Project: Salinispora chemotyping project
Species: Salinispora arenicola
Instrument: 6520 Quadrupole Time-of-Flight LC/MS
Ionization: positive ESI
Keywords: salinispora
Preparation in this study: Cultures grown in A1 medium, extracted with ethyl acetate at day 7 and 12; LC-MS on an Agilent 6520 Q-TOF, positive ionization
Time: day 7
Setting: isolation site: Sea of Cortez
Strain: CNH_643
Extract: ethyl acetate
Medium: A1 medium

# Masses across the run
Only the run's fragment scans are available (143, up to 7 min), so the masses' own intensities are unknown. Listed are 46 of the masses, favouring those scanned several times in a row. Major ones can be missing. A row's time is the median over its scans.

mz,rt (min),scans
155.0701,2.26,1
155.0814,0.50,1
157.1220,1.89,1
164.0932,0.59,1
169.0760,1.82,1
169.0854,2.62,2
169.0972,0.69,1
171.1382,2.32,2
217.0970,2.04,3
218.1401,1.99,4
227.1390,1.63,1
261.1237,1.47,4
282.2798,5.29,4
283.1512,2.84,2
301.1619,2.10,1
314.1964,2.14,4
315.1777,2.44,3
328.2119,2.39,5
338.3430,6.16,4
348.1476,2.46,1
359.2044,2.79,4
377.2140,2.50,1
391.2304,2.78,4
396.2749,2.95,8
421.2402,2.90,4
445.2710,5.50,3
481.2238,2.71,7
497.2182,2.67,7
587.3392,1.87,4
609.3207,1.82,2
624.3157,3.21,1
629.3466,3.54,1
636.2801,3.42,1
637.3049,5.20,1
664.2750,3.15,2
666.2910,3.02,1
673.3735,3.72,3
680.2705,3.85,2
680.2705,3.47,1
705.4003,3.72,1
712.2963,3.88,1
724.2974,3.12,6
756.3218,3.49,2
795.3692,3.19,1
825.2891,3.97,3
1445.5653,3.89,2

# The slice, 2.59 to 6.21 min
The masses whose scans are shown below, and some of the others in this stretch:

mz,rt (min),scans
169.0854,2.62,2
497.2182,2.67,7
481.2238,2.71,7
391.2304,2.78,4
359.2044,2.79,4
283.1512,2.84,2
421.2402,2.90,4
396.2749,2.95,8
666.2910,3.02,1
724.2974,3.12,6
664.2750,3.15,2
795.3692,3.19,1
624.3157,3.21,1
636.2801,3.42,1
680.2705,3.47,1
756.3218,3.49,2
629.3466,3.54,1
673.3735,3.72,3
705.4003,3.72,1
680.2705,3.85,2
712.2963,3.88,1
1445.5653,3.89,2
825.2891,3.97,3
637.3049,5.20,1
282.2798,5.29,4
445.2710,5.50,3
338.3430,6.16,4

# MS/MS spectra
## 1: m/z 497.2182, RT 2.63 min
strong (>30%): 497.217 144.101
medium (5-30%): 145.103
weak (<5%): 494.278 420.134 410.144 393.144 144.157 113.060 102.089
Likely formula C29H28N4O4 ([M+H]+, ion C29H29N4O4+). This scan alone may not settle the call.
Peak formulas, by exact mass:
  497.217: precursor
  420.134: C26H18N3O3+
  144.101: C7H14NO2+
Candidates for C29H28N4O4 [M+H]+, with the chance of each:
  4'-N-methyl-5'-hydroxystaurosporine, COC1C(N(C)C)C(O)C2OC1(C)n1c3ccccc3c3c4c(c5c6ccccc6n2c5c31)C(=O)NC4: 0.14
  COC1C(N(C)C)CC2OC1(C)n1c3ccccc3c3c4c(c5c6ccccc6n2c5c31)C(=O)NC4O (in silico): 0.08
  COC1C(N(C)C)CC2OC1(C)n1c3ccccc3c3c4c(c5c6cc(O)ccc6n2c5c31)C(=O)NC4: 0.04
  not listed: 0.74

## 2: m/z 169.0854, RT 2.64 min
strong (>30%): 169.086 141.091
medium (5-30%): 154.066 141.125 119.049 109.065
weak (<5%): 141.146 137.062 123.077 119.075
Likely formula C9H12O3 ([M+H]+, ion C9H13O3+).
Peak formulas, by exact mass:
  169.086: precursor
  141.091: C8H13O2+ (loss of CO)
  119.049: C8H7O+
  109.065: C7H9O+ (loss of C2H4O2)
Candidates for C9H12O3 [M+H]+, with the chance of each:
  5-hydroxy-3-methoxy-6,6-dimethylcyclohexa-2,4-dien-1-one, COC1=CC(=O)C(C)(C)C(O)=C1: 0.39
  (6,6-dimethyl-3-oxocyclohexen-1-yl) formate, CC1(C)CCC(=O)C=C1OC=O: 0.07
  not listed: 0.54

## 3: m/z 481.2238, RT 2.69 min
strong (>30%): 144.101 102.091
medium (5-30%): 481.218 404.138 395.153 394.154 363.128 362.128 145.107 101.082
Tentatively N,N-Dimethylstaurosporine, COC1C(N(C)C)CC2OC1(C)n1c3ccccc3c3c4c(c5c6ccccc6n2c5c31)C(=O)NC4 (C29H28N4O3, [M+H]+). Likely class: Indoles and derivatives.
Peak formulas, by exact mass:
  481.218: precursor
  404.138: C26H18N3O2+
  394.154: C25H20N3O2+ (loss of C4H9NO)
  362.128: C24H16N3O+
  144.101: C7H14NO2+
  102.091: C5H12NO+
Candidates for C29H28N4O3 [M+H]+, with the chance of each:
  N,N-Dimethylstaurosporine, COC1C(N(C)C)CC2OC1(C)n1c3ccccc3c3c4c(c5c6ccccc6n2c5c31)C(=O)NC4: 0.50
  not listed: 0.50

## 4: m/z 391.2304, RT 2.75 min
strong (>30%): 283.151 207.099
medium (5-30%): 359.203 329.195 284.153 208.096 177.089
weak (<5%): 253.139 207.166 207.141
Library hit: Hexa(methoxymethyl)melamine; C15H30N6O6; [M+H]+; c1(N(COC)COC)nc(N(COC)COC)nc(N(COC)COC)n1.
Peak formulas, by exact mass:
  359.203: C14H27N6O5+ (loss of CH4O)
  283.151: C13H21N3O4+•
  253.139: C9H21N2O6+
  207.099: C8H11N6O+
  177.089: C7H9N6+

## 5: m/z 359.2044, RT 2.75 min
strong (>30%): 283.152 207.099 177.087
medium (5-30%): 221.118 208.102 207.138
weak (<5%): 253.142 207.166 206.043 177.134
Ion formula C14H27N6O5+; adduct and structure open.
Peak formulas, by exact mass:
  283.152: C11H19N6O3+ (loss of C3H8O2)
  207.099: C10H13N3O2+•

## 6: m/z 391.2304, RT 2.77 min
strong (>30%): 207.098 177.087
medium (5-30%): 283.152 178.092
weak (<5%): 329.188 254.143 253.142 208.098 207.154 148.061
[M+H]+, C15H30N6O6, COCN(COC)c1nc(N(COC)COC)nc(N(COC)COC)n1, Hexa(methoxymethyl)melamine [level 2].
Peak formulas, by exact mass:
  283.152: C13H21N3O4+•

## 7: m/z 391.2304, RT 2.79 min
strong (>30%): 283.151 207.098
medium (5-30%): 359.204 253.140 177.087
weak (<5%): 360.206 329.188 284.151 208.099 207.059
C15H30N6O6, seen as [M+H]+. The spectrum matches Hexa(methoxymethyl)melamine, COCN(COC)c1nc(N(COC)COC)nc(N(COC)COC)n1 (MSI level 2).
Peak formulas, by exact mass:
  359.204: C14H27N6O5+ (loss of CH4O)
  283.151: C13H21N3O4+•
  253.140: C9H21N2O6+

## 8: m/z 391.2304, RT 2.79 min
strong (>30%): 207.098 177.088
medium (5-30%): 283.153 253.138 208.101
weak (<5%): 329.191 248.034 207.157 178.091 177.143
Putatively Hexa(methoxymethyl)melamine (C15H30N6O6, [M+H]+): COCN(COC)c1nc(N(COC)COC)nc(N(COC)COC)n1.
Peak formulas, by exact mass:
  329.191: C13H25N6O4+ (loss of C2H6O2)
  283.153: C13H21N3O4+•
  253.138: C9H21N2O6+
  177.088: C7H9N6+

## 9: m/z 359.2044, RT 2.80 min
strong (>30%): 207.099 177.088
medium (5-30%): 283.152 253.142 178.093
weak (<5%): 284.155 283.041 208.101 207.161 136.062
Ion formula C14H27N6O5+; adduct and structure open. Likely class: Organonitrogen compounds.
Peak formulas, by exact mass:
  283.152: C11H19N6O3+ (loss of C3H8O2)
  207.099: C10H13N3O2+•

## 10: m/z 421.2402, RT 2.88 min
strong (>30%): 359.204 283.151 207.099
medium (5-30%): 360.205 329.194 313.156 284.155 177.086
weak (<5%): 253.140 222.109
Likely COCOCN(COC)c1nc(N(COC)COC)nc(N(COC)COC)n1 (C16H32N6O7, [M+H]+).
Peak formulas, by exact mass:
  359.204: C14H27N6O5+ (loss of C2H6O2)
  283.151: C10H23N2O7+
  207.099: C8H11N6O+
  177.086: C6H13N2O4+
Candidates for C16H32N6O7 [M+H]+, with the chance of each:
  COCOCN(COC)c1nc(N(COC)COC)nc(N(COC)COC)n1: 0.74
  not listed: 0.26

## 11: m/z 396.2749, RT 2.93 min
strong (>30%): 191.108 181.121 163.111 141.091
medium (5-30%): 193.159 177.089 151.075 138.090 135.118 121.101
Likely formula C22H37NO5 ([M+H]+, ion C22H38NO5+).
Peak formulas, by exact mass:
  193.159: C13H21O+
  181.121: C11H17O2+
  163.111: C11H15O+
  151.075: C9H11O2+
  141.091: C8H13O2+
  138.090: C8H12NO+
  135.118: C10H15+
  121.101: C9H13+
Candidates for C22H37NO5 [M+H]+, with the chance of each:
  Saliniketal A, CC(=CC=CC(C)C(O)C(C)C(O)C(C)C1OC2(C)CCC(O2)C1C)C(N)=O: 0.38
  not listed: 0.62

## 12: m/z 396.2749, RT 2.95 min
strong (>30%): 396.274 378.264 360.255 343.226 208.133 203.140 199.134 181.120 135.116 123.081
Ion formula C22H38NO5+; adduct and structure open.
Peak formulas, by exact mass:
  396.274: precursor
  378.264: C22H36NO4+ (loss of H2O)
  360.255: C22H34NO3+ (loss of 2 H2O)
  343.226: C22H31O3+ (loss of 2 H2O + NH3)
  208.133: C12H18NO2+
  199.134: C11H19O3+
  135.116: C10H15+
  123.081: C8H11O+

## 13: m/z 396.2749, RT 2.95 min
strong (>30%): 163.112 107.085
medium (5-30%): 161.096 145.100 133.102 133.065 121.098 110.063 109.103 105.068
Ion formula C22H38NO5+; adduct and structure open.
Peak formulas, by exact mass:
  163.112: C11H15O+
  161.096: C11H13O+
  145.100: C11H13+
  133.065: C9H9O+
  107.085: C8H11+

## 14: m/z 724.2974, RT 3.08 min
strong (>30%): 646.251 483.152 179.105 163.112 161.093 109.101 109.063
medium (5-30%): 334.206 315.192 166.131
By mass alone: 163.112 C11H15O+, 109.101 C8H13+. No formula scored well. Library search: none.

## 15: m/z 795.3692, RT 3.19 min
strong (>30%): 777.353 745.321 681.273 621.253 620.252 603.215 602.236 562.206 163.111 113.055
Mass differences fit H2O to 777.353. No formula scored well. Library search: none.

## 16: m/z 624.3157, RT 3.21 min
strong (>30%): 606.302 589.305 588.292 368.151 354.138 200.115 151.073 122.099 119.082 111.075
Formula only (level 4): C34H40F3N5O3, [M+H]+.
Peak formulas, by exact mass:
  606.302: C34H39F3N5O2+ (loss of H2O)
  589.305: C34H38F3N5O+•
  588.292: C34H37F3N5O+ (loss of 2 H2O)
  151.073: C7H10F3+
  122.099: C5H13FNO+
  119.082: C4H11N2O2+

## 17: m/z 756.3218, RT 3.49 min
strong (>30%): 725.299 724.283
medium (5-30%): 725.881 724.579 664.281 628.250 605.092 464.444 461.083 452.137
Ion formula probably C39H50NO14+. This scan alone may not settle the call.

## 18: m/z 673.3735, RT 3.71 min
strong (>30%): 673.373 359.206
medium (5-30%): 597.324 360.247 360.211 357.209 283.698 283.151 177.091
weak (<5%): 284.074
Ranked ion formulas (unconfirmed): C34H58O11P+ 0.08. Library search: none.

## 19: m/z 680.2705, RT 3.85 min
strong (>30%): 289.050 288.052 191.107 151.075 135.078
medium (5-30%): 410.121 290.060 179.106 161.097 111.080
Ion formula probably C35H37F3N5O6+. This scan alone may not settle the call.
Peak formulas, by exact mass:
  161.097: C8H14FO2+
  135.078: C7H9N3+•
  111.080: C7H11O+
Candidates for C35H36F3N5O6 [M+H]+, with the chance of each:
  COc1ccc(CNC(=O)CN2CCc3c(-c4cccc(OC(F)(F)F)c4)ccc(CNC(=O)C4CC4c4nc(C)no4)c3C2)c(OC)c1: 0.24
  not listed: 0.76

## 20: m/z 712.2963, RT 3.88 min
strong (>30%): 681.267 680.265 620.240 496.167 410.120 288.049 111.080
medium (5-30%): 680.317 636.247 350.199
Ion formula probably C37H46NO13+. Likely class: Naphthofurans.
Peak formulas, by exact mass:
  680.265: C36H42NO12+ (loss of CH4O)
  636.247: C34H38NO11+ (loss of C3H8O2)
  288.049: C14H10NO6+
  111.080: C7H11O+
Candidates for C37H45NO13 [M+H]+, with the chance of each:
  3-hydroxyrifamycin S, COC1C=COC2(C)Oc3c(C)c(O)c4c(c3C2=O)C(=O)C(=O)C(=C4O)NC(=O)C(C)=CC=CC(C)C(O)C(C)C(O)C(C)C(OC(C)=O)C1C: 0.16
  not listed: 0.84

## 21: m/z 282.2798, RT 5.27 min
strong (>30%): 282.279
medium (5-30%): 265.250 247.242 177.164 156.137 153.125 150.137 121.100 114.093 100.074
Ion formula C18H36NO+; adduct and structure open. This scan alone may not settle the call.

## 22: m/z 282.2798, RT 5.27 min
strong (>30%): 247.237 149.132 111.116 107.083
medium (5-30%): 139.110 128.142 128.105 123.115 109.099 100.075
Ion formula C18H36NO+; adduct and structure open.
Peak formulas, by exact mass:
  149.132: C11H17+
  128.142: C8H18N+
  111.116: C8H15+
  100.075: C5H10NO+

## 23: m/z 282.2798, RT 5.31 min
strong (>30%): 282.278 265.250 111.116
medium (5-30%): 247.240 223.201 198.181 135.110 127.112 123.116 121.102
Ion formula C18H36NO+; adduct and structure open.
Peak formulas, by exact mass:
  282.278: precursor
  265.250: C18H33O+ (loss of NH3)
  127.112: C8H15O+
  123.116: C9H15+
  121.102: C9H13+
  111.116: C8H15+

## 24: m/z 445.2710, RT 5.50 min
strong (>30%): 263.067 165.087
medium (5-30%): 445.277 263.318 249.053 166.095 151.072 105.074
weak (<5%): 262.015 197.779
Tentatively Salinipostin E, CCCCCCCCCCCCCOP1(=O)OCC2COC(=O)C2=C(CC(C)C)O1 or a related isomer (C23H41O6P, [M+H]+). This scan alone may not settle the call.
Peak formulas, by exact mass:
  263.067: C10H16O6P+
  249.053: C9H14O6P+
Candidates for C23H41O6P [M+H]+, with the chance of each:
  Salinipostin C, CCCCCCCCCCCCCOP1(=O)OCC2COC(=O)C2=C(CCCC)O1: 0.17
  Salinipostin E, CCCCCCCCCCCCCOP1(=O)OCC2COC(=O)C2=C(CC(C)C)O1: 0.17
  not listed: 0.66

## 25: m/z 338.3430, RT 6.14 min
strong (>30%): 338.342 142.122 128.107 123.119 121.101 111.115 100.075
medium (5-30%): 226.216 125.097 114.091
Ion formula C22H44NO+; adduct and structure open.
Peak formulas, by exact mass:
  338.342: precursor
  226.216: C14H28NO+
  142.122: C8H16NO+
  128.107: C7H14NO+
  125.097: C8H13O+
  121.101: C9H13+
  114.091: C6H12NO+
  100.075: C5H10NO+

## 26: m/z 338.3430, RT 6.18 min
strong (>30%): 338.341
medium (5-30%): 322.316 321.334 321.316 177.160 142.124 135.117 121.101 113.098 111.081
Probably FA 22:1 amide, C22H43NO, as [M+H]+.
Peak formulas, by exact mass:
  338.341: precursor
  321.316: C22H41O+ (loss of NH3)
  142.124: C8H16NO+
  135.117: C10H15+
  121.101: C9H13+
  111.081: C7H11O+

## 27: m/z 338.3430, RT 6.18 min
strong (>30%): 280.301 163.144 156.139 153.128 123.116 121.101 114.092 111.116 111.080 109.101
Lipid FA 22:1 amide (C22H43NO, [M+H]+); chains and positions are not fixed.
Peak formulas, by exact mass:
  280.301: C19H38N+ (loss of C3H6O)
  156.139: C9H18NO+
  153.128: C10H17O+
  123.116: C9H15+
  121.101: C9H13+
  114.092: C6H12NO+
  111.116: C8H15+
  111.080: C7H11O+
  109.101: C8H13+

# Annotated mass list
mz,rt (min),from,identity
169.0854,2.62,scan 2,probably C9H12O3 [M+H]+
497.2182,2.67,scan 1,probably C29H28N4O4 [M+H]+
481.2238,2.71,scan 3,"tentatively N,N-Dimethylstaurosporine, C29H28N4O3 [M+H]+"
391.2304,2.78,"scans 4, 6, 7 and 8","putatively Hexa(methoxymethyl)melamine, C15H30N6O6 [M+H]+, usually a lab contaminant"
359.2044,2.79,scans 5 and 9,C14H27N6O5+
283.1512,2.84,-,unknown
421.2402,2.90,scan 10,"likely COCOCN(COC)c1nc(N(COC)COC)nc(N(COC)COC)n1, C16H32N6O7 [M+H]+, usually a lab contaminant"
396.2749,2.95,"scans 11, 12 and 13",probably C22H37NO5 [M+H]+
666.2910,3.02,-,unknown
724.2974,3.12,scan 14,unknown
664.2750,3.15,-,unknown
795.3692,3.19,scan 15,unknown
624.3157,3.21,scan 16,probably C34H40F3N5O3 [M+H]+
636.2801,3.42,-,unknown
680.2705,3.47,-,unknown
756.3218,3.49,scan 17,tentatively C39H50NO14+
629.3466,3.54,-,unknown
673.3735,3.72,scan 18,unknown
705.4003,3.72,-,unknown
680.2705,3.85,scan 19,tentatively C35H37F3N5O6+
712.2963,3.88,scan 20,tentatively C37H46NO13+
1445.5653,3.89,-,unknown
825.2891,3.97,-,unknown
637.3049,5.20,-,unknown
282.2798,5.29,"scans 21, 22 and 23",probably C18H36NO+
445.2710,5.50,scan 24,"tentatively Salinipostin E or an isomer, C23H41O6P [M+H]+"
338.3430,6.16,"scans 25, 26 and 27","likely FA 22:1 amide, C22H43NO [M+H]+, usually a lab contaminant"